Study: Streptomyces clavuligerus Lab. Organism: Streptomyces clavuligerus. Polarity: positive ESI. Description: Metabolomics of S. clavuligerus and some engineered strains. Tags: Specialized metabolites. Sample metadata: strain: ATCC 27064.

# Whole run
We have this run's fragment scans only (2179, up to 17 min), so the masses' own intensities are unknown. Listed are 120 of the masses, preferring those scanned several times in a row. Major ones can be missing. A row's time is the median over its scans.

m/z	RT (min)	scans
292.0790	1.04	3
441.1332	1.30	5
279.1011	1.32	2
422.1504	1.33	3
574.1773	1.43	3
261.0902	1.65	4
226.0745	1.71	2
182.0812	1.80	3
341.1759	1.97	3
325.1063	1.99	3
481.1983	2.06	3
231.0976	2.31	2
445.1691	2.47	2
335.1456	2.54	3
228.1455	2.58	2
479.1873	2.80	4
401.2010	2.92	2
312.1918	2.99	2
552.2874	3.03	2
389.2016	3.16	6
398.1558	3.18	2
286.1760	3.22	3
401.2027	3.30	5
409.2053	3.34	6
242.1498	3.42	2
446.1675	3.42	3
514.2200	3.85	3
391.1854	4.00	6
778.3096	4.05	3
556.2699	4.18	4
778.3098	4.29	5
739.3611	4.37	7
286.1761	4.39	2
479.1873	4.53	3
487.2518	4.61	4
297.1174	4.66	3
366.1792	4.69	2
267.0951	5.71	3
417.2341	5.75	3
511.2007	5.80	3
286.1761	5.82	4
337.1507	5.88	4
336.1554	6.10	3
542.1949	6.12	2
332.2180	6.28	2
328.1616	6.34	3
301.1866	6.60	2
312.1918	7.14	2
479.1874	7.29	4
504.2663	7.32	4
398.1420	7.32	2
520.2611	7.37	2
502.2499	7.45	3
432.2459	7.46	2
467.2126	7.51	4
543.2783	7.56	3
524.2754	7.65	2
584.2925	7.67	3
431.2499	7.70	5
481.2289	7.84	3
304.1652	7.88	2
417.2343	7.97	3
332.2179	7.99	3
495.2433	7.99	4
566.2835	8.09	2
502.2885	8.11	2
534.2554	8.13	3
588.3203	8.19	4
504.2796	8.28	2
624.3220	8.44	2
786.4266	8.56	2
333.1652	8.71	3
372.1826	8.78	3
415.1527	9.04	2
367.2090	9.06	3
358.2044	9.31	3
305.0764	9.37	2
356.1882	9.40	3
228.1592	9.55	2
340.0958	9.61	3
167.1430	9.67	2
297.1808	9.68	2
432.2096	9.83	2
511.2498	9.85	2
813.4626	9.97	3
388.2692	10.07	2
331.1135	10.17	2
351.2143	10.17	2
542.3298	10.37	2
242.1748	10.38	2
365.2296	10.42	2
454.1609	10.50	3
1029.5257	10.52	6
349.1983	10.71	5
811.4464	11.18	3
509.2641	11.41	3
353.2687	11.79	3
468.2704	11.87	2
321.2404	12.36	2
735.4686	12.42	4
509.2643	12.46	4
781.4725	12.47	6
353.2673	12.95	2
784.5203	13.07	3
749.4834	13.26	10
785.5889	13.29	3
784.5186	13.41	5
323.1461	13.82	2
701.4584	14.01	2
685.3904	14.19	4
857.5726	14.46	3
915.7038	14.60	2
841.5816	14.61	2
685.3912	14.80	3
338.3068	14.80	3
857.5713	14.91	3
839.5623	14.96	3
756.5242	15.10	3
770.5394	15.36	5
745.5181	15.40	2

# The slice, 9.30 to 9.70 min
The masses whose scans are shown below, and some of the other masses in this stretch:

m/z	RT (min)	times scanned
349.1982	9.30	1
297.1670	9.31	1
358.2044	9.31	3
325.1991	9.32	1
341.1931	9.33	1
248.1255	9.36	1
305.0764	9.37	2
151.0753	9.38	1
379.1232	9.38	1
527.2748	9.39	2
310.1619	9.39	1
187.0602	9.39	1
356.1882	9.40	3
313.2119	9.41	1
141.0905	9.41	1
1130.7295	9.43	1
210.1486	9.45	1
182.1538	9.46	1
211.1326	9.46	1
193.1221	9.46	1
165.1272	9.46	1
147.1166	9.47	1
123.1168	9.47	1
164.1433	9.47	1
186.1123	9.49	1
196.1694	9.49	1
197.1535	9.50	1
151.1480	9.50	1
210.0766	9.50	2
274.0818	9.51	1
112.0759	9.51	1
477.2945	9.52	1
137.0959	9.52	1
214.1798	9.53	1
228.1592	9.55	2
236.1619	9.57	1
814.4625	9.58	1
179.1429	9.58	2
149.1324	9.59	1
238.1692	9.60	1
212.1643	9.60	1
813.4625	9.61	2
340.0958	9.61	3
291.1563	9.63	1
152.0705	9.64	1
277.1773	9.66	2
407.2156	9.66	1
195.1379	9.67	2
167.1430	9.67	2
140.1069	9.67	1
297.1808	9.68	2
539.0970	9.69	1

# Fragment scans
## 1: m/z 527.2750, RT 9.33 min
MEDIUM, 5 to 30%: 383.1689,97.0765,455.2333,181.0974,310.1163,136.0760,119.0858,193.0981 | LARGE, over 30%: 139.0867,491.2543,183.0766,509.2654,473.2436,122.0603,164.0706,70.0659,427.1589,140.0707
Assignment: Ion C29H39N2O7+, likely [M+H]+ of C29H38N2O7; structure open. Estimated probability 0.96. Class: Prenol lipids.
Fragment ions: m/z 70.0659 C4H8N+ | m/z 97.0765 C5H9N2+ | m/z 119.0858 C9H11+ | m/z 122.0603 C7H8NO+ | m/z 136.0760 C8H10NO+ | m/z 139.0867 C7H11N2O+ | m/z 140.0707 C7H10NO2+ | m/z 164.0706 C9H10NO2+ | m/z 181.0974 C9H13N2O2+ | m/z 183.0766 C8H11N2O3+ | m/z 193.0981 C10H13N2O2+ | m/z 310.1163 C14H18N2O6+• | m/z 455.2333 C29H31N2O3+ | m/z 473.2436 C29H33N2O4+ (3 H2O lost) | m/z 491.2543 C29H35N2O5+ (2 H2O lost) | m/z 509.2654 C29H37N2O6+ (H2O lost)

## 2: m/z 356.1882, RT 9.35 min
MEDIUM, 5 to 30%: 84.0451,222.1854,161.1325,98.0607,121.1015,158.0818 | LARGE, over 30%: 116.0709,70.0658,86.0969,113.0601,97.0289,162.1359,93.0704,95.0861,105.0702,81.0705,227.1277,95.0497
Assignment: Fragments with one fitting formula: 161.1325 C12H17+, 158.0818 C7H12NO3+, 121.1015 C9H13+, 116.0709 C5H10NO2+, 113.0601 C6H9O2+, 105.0702 C8H9+, 98.0607 C5H8NO+, 97.0289 C5H5O2+, 95.0861 C7H11+, 95.0497 C6H7O+, 93.0704 C7H9+, 86.0969 C5H12N+, 81.0705 C6H9+. Commonly read as 86.0969 (leucine or isoleucine immonium), though other structures fit. No confident formula. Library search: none.

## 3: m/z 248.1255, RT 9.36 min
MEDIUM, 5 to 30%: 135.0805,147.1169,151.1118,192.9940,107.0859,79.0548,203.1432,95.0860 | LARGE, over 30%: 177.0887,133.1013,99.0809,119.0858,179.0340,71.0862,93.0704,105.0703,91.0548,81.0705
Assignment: Ion formula probably C12H19NNaO3+. Another ion of the same compound would help confirm this. Estimated probability 0.67.
Fragment ions: m/z 71.0862 C5H11+ | m/z 79.0548 C6H7+ | m/z 81.0705 C6H9+ | m/z 91.0548 C7H7+ | m/z 93.0704 C7H9+ | m/z 95.0860 C7H11+ | m/z 99.0809 C6H11O+ | m/z 105.0703 C8H9+ | m/z 107.0859 C8H11+ | m/z 119.0858 C9H11+ | m/z 133.1013 C10H13+ | m/z 135.0805 C9H11O+ | m/z 147.1169 C11H15+ | m/z 151.1118 C10H15O+ (C2H4NNaO2 lost) | m/z 177.0887 C9H14NaO2+ (C3H5NO lost)

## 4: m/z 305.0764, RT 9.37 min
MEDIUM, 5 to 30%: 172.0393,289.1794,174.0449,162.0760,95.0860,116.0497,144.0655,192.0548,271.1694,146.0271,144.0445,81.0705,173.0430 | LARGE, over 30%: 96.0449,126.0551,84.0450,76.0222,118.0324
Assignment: Ion C14H13N2O6+, likely [M+H]+ of C14H12N2O6; structure open. This scan alone may not settle the call. Estimated probability 0.93.
Fragment ions: m/z 81.0705 C6H9+ | m/z 84.0450 C4H6NO+ | m/z 96.0449 C5H6NO+ | m/z 116.0497 C8H6N+ | m/z 126.0551 C6H8NO2+ | m/z 144.0445 C9H6NO+ | m/z 172.0393 C10H6NO2+
Possible structures for C14H12N2O6 [M+H]+ (probability): 2-(2-oxo-1,2-dihydroquinoline-4-carboxamido)succinic acid, O=C(O)CC(NC(=O)c1cc(O)nc2ccccc12)C(=O)O, p=0.27 | something else, p=0.73

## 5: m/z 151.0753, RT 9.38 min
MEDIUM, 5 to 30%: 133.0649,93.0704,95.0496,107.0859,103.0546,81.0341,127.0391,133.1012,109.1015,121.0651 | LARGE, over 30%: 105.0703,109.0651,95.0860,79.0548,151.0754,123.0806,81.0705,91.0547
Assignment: Ion formula C9H11O2+; adduct and structure open. Estimated probability 1.00.
Fragment ions: m/z 79.0548 C6H7+ (C3H4O2 lost) | m/z 81.0341 C5H5O+ (C4H6O lost) | m/z 81.0705 C6H9+ (C3H2O2 lost) | m/z 91.0547 C7H7+ (C2H4O2 lost) | m/z 93.0704 C7H9+ (C2H2O2 lost) | m/z 95.0496 C6H7O+ (C3H4O lost) | m/z 95.0860 C7H11+ (C2O2 lost) | m/z 103.0546 C8H7+ (CH4O2 lost) | m/z 105.0703 C8H9+ (CH2O2 lost) | m/z 107.0859 C8H11+ (CO2 lost) | m/z 109.0651 C7H9O+ (C2H2O lost) | m/z 121.0651 C8H9O+ (CH2O lost) | m/z 123.0806 C8H11O+ (CO lost) | m/z 133.0649 C9H9O+ (H2O lost) | m/z 151.0754 C9H11O2+ precursor

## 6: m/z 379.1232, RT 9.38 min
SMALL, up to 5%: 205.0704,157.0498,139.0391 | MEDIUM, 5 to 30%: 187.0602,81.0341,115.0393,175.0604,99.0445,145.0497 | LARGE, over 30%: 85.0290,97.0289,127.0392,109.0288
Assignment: Ion formula probably C15H23O11+. Estimated probability 0.84.
Fragment ions: m/z 81.0341 C5H5O+ | m/z 85.0290 C4H5O2+ | m/z 97.0289 C5H5O2+ | m/z 99.0445 C5H7O2+ | m/z 109.0288 C6H5O2+ | m/z 115.0393 C5H7O3+ | m/z 127.0392 C6H7O3+ | m/z 145.0497 C6H9O4+ | m/z 175.0604 C7H11O5+ | m/z 187.0602 C8H11O5+ | m/z 205.0704 C8H13O6+

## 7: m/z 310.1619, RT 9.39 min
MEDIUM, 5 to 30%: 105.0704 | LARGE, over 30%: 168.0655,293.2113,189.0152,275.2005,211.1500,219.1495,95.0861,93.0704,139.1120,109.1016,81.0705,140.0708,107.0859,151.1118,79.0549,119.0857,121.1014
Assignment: Fragments with one fitting formula: 151.1118 C10H15O+, 140.0708 C7H10NO2+, 139.1120 C9H15O+, 121.1014 C9H13+, 119.0857 C9H11+, 109.1016 C8H13+, 107.0859 C8H11+, 105.0704 C8H9+, 95.0861 C7H11+, 93.0704 C7H9+, 81.0705 C6H9+, 79.0549 C6H7+. No confident formula. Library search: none.

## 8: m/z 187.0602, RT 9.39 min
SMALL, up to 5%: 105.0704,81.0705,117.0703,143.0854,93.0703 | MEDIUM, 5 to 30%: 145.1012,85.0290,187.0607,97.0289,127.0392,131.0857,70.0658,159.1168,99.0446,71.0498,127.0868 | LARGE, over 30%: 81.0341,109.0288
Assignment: Precursor loses C2H4O2 to 127.0392. Fragments with one fitting formula: 127.0392 C6H7O3+, 109.0288 C6H5O2+, 99.0446 C5H7O2+, 97.0289 C5H5O2+, 85.0290 C4H5O2+, 81.0341 C5H5O+, 71.0498 C4H7O+. No confident formula. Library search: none.

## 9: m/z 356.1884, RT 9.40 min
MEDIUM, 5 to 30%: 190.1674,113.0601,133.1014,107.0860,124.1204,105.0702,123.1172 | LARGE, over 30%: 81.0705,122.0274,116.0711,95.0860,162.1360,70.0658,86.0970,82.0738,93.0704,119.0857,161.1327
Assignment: Fragments with one fitting formula: 161.1327 C12H17+, 133.1014 C10H13+, 123.1172 C9H15+, 119.0857 C9H11+, 116.0711 C5H10NO2+, 113.0601 C6H9O2+, 107.0860 C8H11+, 105.0702 C8H9+, 95.0860 C7H11+, 93.0704 C7H9+, 86.0970 C5H12N+, 81.0705 C6H9+. Commonly read as 86.0970 (leucine or isoleucine immonium), though other structures fit. Ranked ion formulas (unconfirmed): C18H30NO4S+, score 0.39. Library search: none.

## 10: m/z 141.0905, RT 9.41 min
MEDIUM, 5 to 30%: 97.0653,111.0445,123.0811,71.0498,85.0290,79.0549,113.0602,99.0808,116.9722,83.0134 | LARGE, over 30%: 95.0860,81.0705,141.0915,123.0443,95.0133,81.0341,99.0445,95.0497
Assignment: Precursor loses C3H6 to 99.0445, CH2O2 to 95.0860, C2H6O to 95.0497, C2H4O2 to 81.0705. Fragments with one fitting formula: 123.0811 C8H11O+, 113.0602 C6H9O2+, 111.0445 C6H7O2+, 99.0808 C6H11O+, 99.0445 C5H7O2+, 97.0653 C6H9O+, 95.0860 C7H11+, 95.0497 C6H7O+, 85.0290 C4H5O2+, 83.0134 C4H3O2+, 81.0705 C6H9+, 81.0341 C5H5O+, 79.0549 C6H7+. No confident formula. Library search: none.

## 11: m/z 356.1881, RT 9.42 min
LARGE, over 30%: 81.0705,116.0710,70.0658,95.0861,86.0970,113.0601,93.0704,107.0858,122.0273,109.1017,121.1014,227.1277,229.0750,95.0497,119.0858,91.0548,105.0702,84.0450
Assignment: Fragments with one fitting formula: 121.1014 C9H13+, 119.0858 C9H11+, 116.0710 C5H10NO2+, 113.0601 C6H9O2+, 109.1017 C8H13+, 107.0858 C8H11+, 105.0702 C8H9+, 95.0861 C7H11+, 95.0497 C6H7O+, 93.0704 C7H9+, 91.0548 C7H7+, 86.0970 C5H12N+, 84.0450 C4H6NO+, 81.0705 C6H9+. Commonly read as 91.0548 (benzyl or tropylium), 86.0970 (leucine or isoleucine immonium), 84.0450 (glutamate or glutamine fragment), though other structures fit. No confident formula. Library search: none.

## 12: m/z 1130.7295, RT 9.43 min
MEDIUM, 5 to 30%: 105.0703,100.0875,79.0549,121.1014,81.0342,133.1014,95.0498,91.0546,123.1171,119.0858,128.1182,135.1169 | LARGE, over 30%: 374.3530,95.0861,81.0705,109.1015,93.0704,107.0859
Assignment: Ion formula C58H104N3O18+; adduct and structure open. Estimated probability 0.98.
Fragment ions: m/z 79.0549 C6H7+ | m/z 81.0342 C5H5O+ | m/z 81.0705 C6H9+ | m/z 91.0546 C7H7+ | m/z 93.0704 C7H9+ | m/z 95.0498 C6H7O+ | m/z 95.0861 C7H11+ | m/z 100.0875 C4H10N3+ | m/z 105.0703 C8H9+ | m/z 107.0859 C8H11+ | m/z 109.1015 C8H13+ | m/z 119.0858 C9H11+ | m/z 121.1014 C9H13+ | m/z 123.1171 C9H15+ | m/z 128.1182 C6H14N3+ | m/z 133.1014 C10H13+ | m/z 135.1169 C10H15+ | m/z 374.3530 C24H44N3+

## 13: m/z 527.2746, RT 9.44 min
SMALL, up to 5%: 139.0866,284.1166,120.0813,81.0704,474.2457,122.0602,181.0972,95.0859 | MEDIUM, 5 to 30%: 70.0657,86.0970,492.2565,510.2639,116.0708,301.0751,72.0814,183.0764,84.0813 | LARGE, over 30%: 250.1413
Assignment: Ion C29H39N2O7+, likely [M+H]+ of C29H38N2O7; structure open. This scan alone may not settle the call. Estimated probability 0.83.
Fragment ions: m/z 70.0657 C4H8N+ | m/z 72.0814 C4H10N+ | m/z 81.0704 C6H9+ | m/z 84.0813 C5H10N+ | m/z 86.0970 C5H12N+ | m/z 116.0708 C5H10NO2+ | m/z 120.0813 C8H10N+ | m/z 139.0866 C7H11N2O+ | m/z 183.0764 C8H11N2O3+

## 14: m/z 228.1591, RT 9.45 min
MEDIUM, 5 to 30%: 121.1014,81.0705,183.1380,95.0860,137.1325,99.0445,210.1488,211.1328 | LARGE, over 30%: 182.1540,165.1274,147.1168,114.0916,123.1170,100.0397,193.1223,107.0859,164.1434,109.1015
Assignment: Ion formula C12H22NO3+; adduct and structure open. Estimated probability 1.00.
Fragment ions: m/z 81.0705 C6H9+ | m/z 95.0860 C7H11+ | m/z 99.0445 C5H7O2+ | m/z 100.0397 C4H6NO2+ | m/z 107.0859 C8H11+ | m/z 109.1015 C8H13+ | m/z 114.0916 C6H12NO+ | m/z 121.1014 C9H13+ | m/z 123.1170 C9H15+ | m/z 137.1325 C10H17+ (C2H5NO3 lost) | m/z 147.1168 C11H15+ | m/z 164.1434 C11H18N+ (CH2O2 + H2O lost) | m/z 165.1274 C11H17O+ (CH5NO2 lost) | m/z 182.1540 C11H20NO+ (CH2O2 lost) | m/z 183.1380 C11H19O2+ (CH3NO lost) | m/z 193.1223 C12H17O2+ (H2O + NH3 lost) | m/z 210.1488 C12H20NO2+ (H2O lost) | m/z 211.1328 C12H19O3+ (NH3 lost)

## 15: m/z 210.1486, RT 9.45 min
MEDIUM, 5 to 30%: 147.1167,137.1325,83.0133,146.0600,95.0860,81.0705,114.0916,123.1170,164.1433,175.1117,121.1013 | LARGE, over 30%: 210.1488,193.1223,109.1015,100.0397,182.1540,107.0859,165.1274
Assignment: Ion formula C12H20NO2+; adduct and structure open. Estimated probability 0.93.
Fragment ions: m/z 81.0705 C6H9+ | m/z 83.0133 C4H3O2+ | m/z 95.0860 C7H11+ | m/z 100.0397 C4H6NO2+ | m/z 107.0859 C8H11+ | m/z 109.1015 C8H13+ | m/z 114.0916 C6H12NO+ (C6H8O lost) | m/z 121.1013 C9H13+ (C3H7NO2 lost) | m/z 123.1170 C9H15+ (C3H5NO2 lost) | m/z 137.1325 C10H17+ (C2H3NO2 lost) | m/z 147.1167 C11H15+ (CH5NO2 lost) | m/z 164.1433 C11H18N+ (CH2O2 lost) | m/z 165.1274 C11H17O+ (CH3NO lost) | m/z 175.1117 C12H15O+ (H2O + NH3 lost) | m/z 182.1540 C11H20NO+ (CO lost) | m/z 193.1223 C12H17O2+ (NH3 lost) | m/z 210.1488 C12H20NO2+ precursor

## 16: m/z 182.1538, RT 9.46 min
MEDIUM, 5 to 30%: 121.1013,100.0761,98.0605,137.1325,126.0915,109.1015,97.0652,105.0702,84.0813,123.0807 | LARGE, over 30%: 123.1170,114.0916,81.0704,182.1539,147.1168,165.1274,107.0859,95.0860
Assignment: Ion formula C11H20NO+; adduct and structure open. Estimated probability 0.99.
Fragment ions: m/z 81.0704 C6H9+ | m/z 84.0813 C5H10N+ (C6H10O lost) | m/z 95.0860 C7H11+ (C4H9NO lost) | m/z 97.0652 C6H9O+ (C5H11N lost) | m/z 98.0605 C5H8NO+ (C6H12 lost) | m/z 100.0761 C5H10NO+ (C6H10 lost) | m/z 105.0702 C8H9+ | m/z 107.0859 C8H11+ (C3H9NO lost) | m/z 109.1015 C8H13+ (C3H7NO lost) | m/z 114.0916 C6H12NO+ (C5H8 lost) | m/z 121.1013 C9H13+ (C2H7NO lost) | m/z 123.0807 C8H11O+ (C3H9N lost) | m/z 123.1170 C9H15+ (C2H5NO lost) | m/z 126.0915 C7H12NO+ (C4H8 lost) | m/z 137.1325 C10H17+ (CH3NO lost) | m/z 147.1168 C11H15+ (H2O + NH3 lost) | m/z 165.1274 C11H17O+ (NH3 lost) | m/z 182.1539 C11H20NO+ precursor

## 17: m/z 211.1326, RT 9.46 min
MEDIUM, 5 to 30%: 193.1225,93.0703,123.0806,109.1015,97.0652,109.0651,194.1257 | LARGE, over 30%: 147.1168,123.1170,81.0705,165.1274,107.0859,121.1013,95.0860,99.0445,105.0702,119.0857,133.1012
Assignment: Ion formula C12H19O3+; adduct and structure open. Estimated probability 1.00.
Fragment ions: m/z 81.0705 C6H9+ | m/z 93.0703 C7H9+ | m/z 95.0860 C7H11+ | m/z 97.0652 C6H9O+ | m/z 99.0445 C5H7O2+ | m/z 105.0702 C8H9+ | m/z 107.0859 C8H11+ | m/z 109.0651 C7H9O+ | m/z 109.1015 C8H13+ | m/z 119.0857 C9H11+ (C3H8O3 lost) | m/z 121.1013 C9H13+ (C3H6O3 lost) | m/z 123.0806 C8H11O+ (C4H8O2 lost) | m/z 123.1170 C9H15+ (C3H4O3 lost) | m/z 133.1012 C10H13+ (C2H6O3 lost) | m/z 147.1168 C11H15+ (CH2O2 + H2O lost) | m/z 165.1274 C11H17O+ (CH2O2 lost) | m/z 193.1225 C12H17O2+ (H2O lost)

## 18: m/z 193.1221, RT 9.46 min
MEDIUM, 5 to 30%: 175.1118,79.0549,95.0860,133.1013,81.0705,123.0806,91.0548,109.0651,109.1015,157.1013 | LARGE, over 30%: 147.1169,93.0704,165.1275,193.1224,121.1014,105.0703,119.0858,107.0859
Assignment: Ion formula C12H17O2+; adduct and structure open. Estimated probability 1.00.
Fragment ions: m/z 79.0549 C6H7+ | m/z 81.0705 C6H9+ | m/z 91.0548 C7H7+ | m/z 93.0704 C7H9+ | m/z 95.0860 C7H11+ (C5H6O2 lost) | m/z 105.0703 C8H9+ (C4H8O2 lost) | m/z 107.0859 C8H11+ (C4H6O2 lost) | m/z 109.0651 C7H9O+ (C5H8O lost) | m/z 109.1015 C8H13+ (C4H4O2 lost) | m/z 119.0858 C9H11+ (C3H6O2 lost) | m/z 121.1014 C9H13+ (C3H4O2 lost) | m/z 123.0806 C8H11O+ (C4H6O lost) | m/z 133.1013 C10H13+ (C2H4O2 lost) | m/z 147.1169 C11H15+ (CH2O2 lost) | m/z 157.1013 C12H13+ (2 H2O lost) | m/z 165.1275 C11H17O+ (CO lost) | m/z 175.1118 C12H15O+ (H2O lost) | m/z 193.1224 C12H17O2+ precursor

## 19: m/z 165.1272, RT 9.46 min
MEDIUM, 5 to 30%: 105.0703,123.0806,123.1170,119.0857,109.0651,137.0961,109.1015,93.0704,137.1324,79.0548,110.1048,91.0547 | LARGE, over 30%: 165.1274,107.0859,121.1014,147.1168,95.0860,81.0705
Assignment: Ion formula C11H17O+; adduct and structure open. Estimated probability 1.00.
Fragment ions: m/z 79.0548 C6H7+ (C5H10O lost) | m/z 81.0705 C6H9+ (C5H8O lost) | m/z 91.0547 C7H7+ (C4H10O lost) | m/z 93.0704 C7H9+ (C4H8O lost) | m/z 95.0860 C7H11+ (C4H6O lost) | m/z 105.0703 C8H9+ (C3H8O lost) | m/z 107.0859 C8H11+ (C3H6O lost) | m/z 109.0651 C7H9O+ (C4H8 lost) | m/z 109.1015 C8H13+ (C3H4O lost) | m/z 119.0857 C9H11+ (C2H6O lost) | m/z 121.1014 C9H13+ (C2H4O lost) | m/z 123.0806 C8H11O+ (C3H6 lost) | m/z 123.1170 C9H15+ (C2H2O lost) | m/z 137.0961 C9H13O+ (C2H4 lost) | m/z 137.1324 C10H17+ (CO lost) | m/z 147.1168 C11H15+ (H2O lost) | m/z 165.1274 C11H17O+ precursor

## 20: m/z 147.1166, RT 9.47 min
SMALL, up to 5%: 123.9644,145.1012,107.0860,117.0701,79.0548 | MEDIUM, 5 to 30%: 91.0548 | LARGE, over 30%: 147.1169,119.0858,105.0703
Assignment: Ion formula C11H15+; adduct and structure open. Estimated probability 1.00.
Fragment ions: m/z 91.0548 C7H7+ (C4H8 lost) | m/z 105.0703 C8H9+ (C3H6 lost) | m/z 107.0860 C8H11+ (C3H4 lost) | m/z 119.0858 C9H11+ (C2H4 lost) | m/z 147.1169 C11H15+ precursor

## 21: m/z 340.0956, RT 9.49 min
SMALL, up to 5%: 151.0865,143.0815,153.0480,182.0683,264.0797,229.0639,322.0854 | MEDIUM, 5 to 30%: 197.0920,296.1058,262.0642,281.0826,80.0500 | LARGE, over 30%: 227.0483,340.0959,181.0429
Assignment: Ion formula probably C14H18N3O5S+. Estimated probability 0.69.
Fragment ions: m/z 80.0500 C5H6N+ | m/z 143.0815 C6H11N2O2+ | m/z 151.0865 C8H11N2O+ | m/z 181.0429 C8H9N2OS+ | m/z 197.0920 C9H13N2O3+ | m/z 227.0483 C9H11N2O3S+ | m/z 262.0642 C12H12N3O2S+ (C2H6O3 lost) | m/z 340.0959 C14H18N3O5S+ precursor

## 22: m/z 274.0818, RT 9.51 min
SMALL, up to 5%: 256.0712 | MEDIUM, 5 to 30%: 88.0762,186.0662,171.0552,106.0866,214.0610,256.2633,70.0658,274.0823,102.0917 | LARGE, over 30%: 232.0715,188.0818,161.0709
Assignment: Ion C13H12N3O4+, likely [M+H]+ of C13H11N3O4; structure open. Estimated probability 0.88.
Fragment ions: m/z 161.0709 C9H9N2O+ | m/z 171.0552 C10H7N2O+ | m/z 186.0662 C10H8N3O+ (C3H4O3 lost) | m/z 188.0818 C10H10N3O+ (C3H2O3 lost) | m/z 214.0610 C11H8N3O2+ (C2H4O2 lost) | m/z 232.0715 C11H10N3O3+ (C2H2O lost) | m/z 256.0712 C13H10N3O3+ (H2O lost) | m/z 274.0823 C13H12N3O4+ precursor

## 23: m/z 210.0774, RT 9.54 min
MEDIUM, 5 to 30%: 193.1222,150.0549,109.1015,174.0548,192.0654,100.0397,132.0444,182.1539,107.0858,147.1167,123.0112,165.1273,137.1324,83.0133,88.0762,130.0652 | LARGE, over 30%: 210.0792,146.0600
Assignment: Fragments with one fitting formula: 150.0549 C8H8NO2+, 146.0600 C9H8NO+, 130.0652 C9H8N+, 107.0858 C8H11+, 100.0397 C4H6NO2+, 88.0762 C4H10NO+, 83.0133 C4H3O2+. No confident formula. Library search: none.

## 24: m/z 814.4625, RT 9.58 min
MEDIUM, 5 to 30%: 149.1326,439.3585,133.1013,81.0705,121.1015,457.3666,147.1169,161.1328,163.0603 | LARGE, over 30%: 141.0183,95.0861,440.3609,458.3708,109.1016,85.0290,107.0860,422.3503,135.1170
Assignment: Fragments with one fitting formula: 163.0603 C6H11O5+, 161.1328 C12H17+, 149.1326 C11H17+, 147.1169 C11H15+, 141.0183 C6H5O4+, 135.1170 C10H15+, 133.1013 C10H13+, 121.1015 C9H13+, 109.1016 C8H13+, 107.0860 C8H11+, 95.0861 C7H11+, 85.0290 C4H5O2+, 81.0705 C6H9+. Commonly read as 163.0603 (hexose oxonium), though other structures fit. No confident formula. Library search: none.

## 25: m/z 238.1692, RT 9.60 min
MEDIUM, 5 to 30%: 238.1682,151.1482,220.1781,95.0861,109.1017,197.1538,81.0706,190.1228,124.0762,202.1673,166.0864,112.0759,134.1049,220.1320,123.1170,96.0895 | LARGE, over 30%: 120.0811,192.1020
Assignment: No confident formula. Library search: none.

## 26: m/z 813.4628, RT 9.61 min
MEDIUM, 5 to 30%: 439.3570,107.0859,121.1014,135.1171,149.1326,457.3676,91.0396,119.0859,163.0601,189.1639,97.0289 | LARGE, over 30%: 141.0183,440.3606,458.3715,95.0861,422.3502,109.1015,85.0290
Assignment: Tentatively Kudzusaponin SA1, CC1(C)CC2C3=CCC4C5(C)CCC(OC6OC(C(=O)O)C(O)C(O)C6OC6OC(CO)C(O)C(O)C6O)C(C)(CO)C5CCC4(C)C3(C)CCC2(C)C(O)C1O or a related isomer (C42H68O15, [M+H]+). Estimated probability 0.51.
Fragment ions: m/z 85.0290 C4H5O2+ | m/z 91.0396 C3H7O3+ | m/z 95.0861 C7H11+ | m/z 97.0289 C5H5O2+ | m/z 107.0859 C8H11+ | m/z 109.1015 C8H13+ | m/z 119.0859 C9H11+ | m/z 121.1014 C9H13+ | m/z 135.1171 C10H15+ | m/z 141.0183 C6H5O4+ | m/z 149.1326 C11H17+ | m/z 163.0601 C6H11O5+ | m/z 189.1639 C14H21+ | m/z 439.3570 C30H47O2+ | m/z 457.3676 C30H49O3+

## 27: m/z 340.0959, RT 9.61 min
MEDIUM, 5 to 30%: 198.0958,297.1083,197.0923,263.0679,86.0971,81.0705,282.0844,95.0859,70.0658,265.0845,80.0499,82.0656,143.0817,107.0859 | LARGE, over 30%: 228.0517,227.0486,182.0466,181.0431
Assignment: Fragments with one fitting formula: 143.0817 C6H11N2O2+, 107.0859 C8H11+, 95.0859 C7H11+, 86.0971 C5H12N+, 82.0656 C5H8N+, 81.0705 C6H9+, 80.0499 C5H6N+, 70.0658 C4H8N+. No confident formula. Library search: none.

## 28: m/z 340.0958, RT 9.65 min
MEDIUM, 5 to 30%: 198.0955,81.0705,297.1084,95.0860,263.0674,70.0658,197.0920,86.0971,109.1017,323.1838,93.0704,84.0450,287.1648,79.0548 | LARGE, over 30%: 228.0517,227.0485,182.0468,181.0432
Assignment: Fragments with one fitting formula: 109.1017 C8H13+, 95.0860 C7H11+, 93.0704 C7H9+, 86.0971 C5H12N+, 84.0450 C4H6NO+, 81.0705 C6H9+, 79.0548 C6H7+, 70.0658 C4H8N+. Commonly read as 86.0971 (leucine or isoleucine immonium), 70.0658 (proline immonium), though other structures fit. No confident formula. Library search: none.

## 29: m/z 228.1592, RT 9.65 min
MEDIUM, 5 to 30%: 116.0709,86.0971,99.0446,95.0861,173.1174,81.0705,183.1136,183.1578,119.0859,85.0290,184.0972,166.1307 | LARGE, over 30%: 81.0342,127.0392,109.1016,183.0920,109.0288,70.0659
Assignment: Ion formula C12H22NO3+; adduct and structure open. Estimated probability 0.99.
Fragment ions: m/z 81.0342 C5H5O+ | m/z 81.0705 C6H9+ | m/z 85.0290 C4H5O2+ | m/z 95.0861 C7H11+ | m/z 99.0446 C5H7O2+ | m/z 109.0288 C6H5O2+ | m/z 109.1016 C8H13+ | m/z 119.0859 C9H11+ | m/z 127.0392 C6H7O3+ | m/z 173.1174 C9H17O3+ (C3H5N lost)

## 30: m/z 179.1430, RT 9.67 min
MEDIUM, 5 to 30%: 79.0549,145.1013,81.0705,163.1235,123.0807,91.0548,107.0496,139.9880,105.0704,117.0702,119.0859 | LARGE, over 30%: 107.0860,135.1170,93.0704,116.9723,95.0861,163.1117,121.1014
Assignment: Ion formula C12H19O+; adduct and structure open. Estimated probability 1.00.
Fragment ions: m/z 79.0549 C6H7+ | m/z 81.0705 C6H9+ (C6H10O lost) | m/z 91.0548 C7H7+ (C5H12O lost) | m/z 93.0704 C7H9+ (C5H10O lost) | m/z 95.0861 C7H11+ (C5H8O lost) | m/z 105.0704 C8H9+ (C4H10O lost) | m/z 107.0496 C7H7O+ (C5H12 lost) | m/z 107.0860 C8H11+ (C4H8O lost) | m/z 117.0702 C9H9+ | m/z 119.0859 C9H11+ (C3H8O lost) | m/z 121.1014 C9H13+ (C3H6O lost) | m/z 123.0807 C8H11O+ (C4H8 lost) | m/z 135.1170 C10H15+ (C2H4O lost) | m/z 145.1013 C11H13+ | m/z 163.1117 C11H15O+ (CH4 lost)

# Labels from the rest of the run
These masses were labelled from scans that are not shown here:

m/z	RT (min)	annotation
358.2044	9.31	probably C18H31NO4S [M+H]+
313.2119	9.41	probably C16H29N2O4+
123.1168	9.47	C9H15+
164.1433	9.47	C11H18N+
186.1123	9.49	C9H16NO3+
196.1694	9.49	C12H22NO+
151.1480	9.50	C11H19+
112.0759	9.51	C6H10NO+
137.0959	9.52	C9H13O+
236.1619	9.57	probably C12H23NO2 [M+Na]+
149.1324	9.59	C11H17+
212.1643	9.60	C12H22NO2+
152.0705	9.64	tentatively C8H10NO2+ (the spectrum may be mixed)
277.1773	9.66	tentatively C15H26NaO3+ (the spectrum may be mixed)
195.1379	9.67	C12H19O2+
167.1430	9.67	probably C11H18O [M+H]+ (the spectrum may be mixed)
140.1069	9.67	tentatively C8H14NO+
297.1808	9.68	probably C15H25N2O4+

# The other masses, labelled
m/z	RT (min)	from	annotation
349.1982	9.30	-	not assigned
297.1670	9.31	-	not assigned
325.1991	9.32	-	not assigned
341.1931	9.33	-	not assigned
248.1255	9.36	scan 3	tentatively C12H19NNaO3+
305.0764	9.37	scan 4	probably C14H12N2O6 [M+H]+
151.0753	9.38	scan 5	C9H11O2+
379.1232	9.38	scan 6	tentatively C15H23O11+
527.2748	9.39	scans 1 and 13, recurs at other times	probably C29H38N2O7 [M+H]+ (perhaps background, or a peak's tail)
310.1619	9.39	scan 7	not assigned
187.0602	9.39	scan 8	not assigned
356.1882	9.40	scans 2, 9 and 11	not assigned
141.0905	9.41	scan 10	not assigned
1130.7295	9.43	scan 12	C58H104N3O18+
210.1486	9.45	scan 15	C12H20NO2+
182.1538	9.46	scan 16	C11H20NO+
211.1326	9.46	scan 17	C12H19O3+
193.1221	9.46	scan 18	C12H17O2+
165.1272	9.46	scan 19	C11H17O+
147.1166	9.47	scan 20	C11H15+
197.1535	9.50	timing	probably [M+H-NH3]+ of the molecule that gives 236.1619 (C12H23NO2)
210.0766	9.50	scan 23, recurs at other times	not assigned (perhaps background, or a peak's tail)
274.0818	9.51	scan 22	probably C13H11N3O4 [M+H]+
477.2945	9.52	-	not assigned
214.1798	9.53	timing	probably [M+H]+ of the molecule that gives 236.1619 (C12H23NO2)
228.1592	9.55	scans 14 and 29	C12H22NO3+
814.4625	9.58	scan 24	not assigned
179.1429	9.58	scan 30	C12H19O+
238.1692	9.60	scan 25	not assigned
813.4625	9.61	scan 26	tentatively Kudzusaponin SA1 or an isomer, C42H68O15 [M+H]+
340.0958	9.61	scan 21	tentatively C14H18N3O5S+
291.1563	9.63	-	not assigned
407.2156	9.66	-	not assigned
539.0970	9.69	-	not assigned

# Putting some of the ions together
- At 9.57 min, 3 masses probably come from one molecule, C12H23NO2: 236.1619 [M+Na]+, 214.1798 [M+H]+ and 197.1535 [M+H-NH3]+.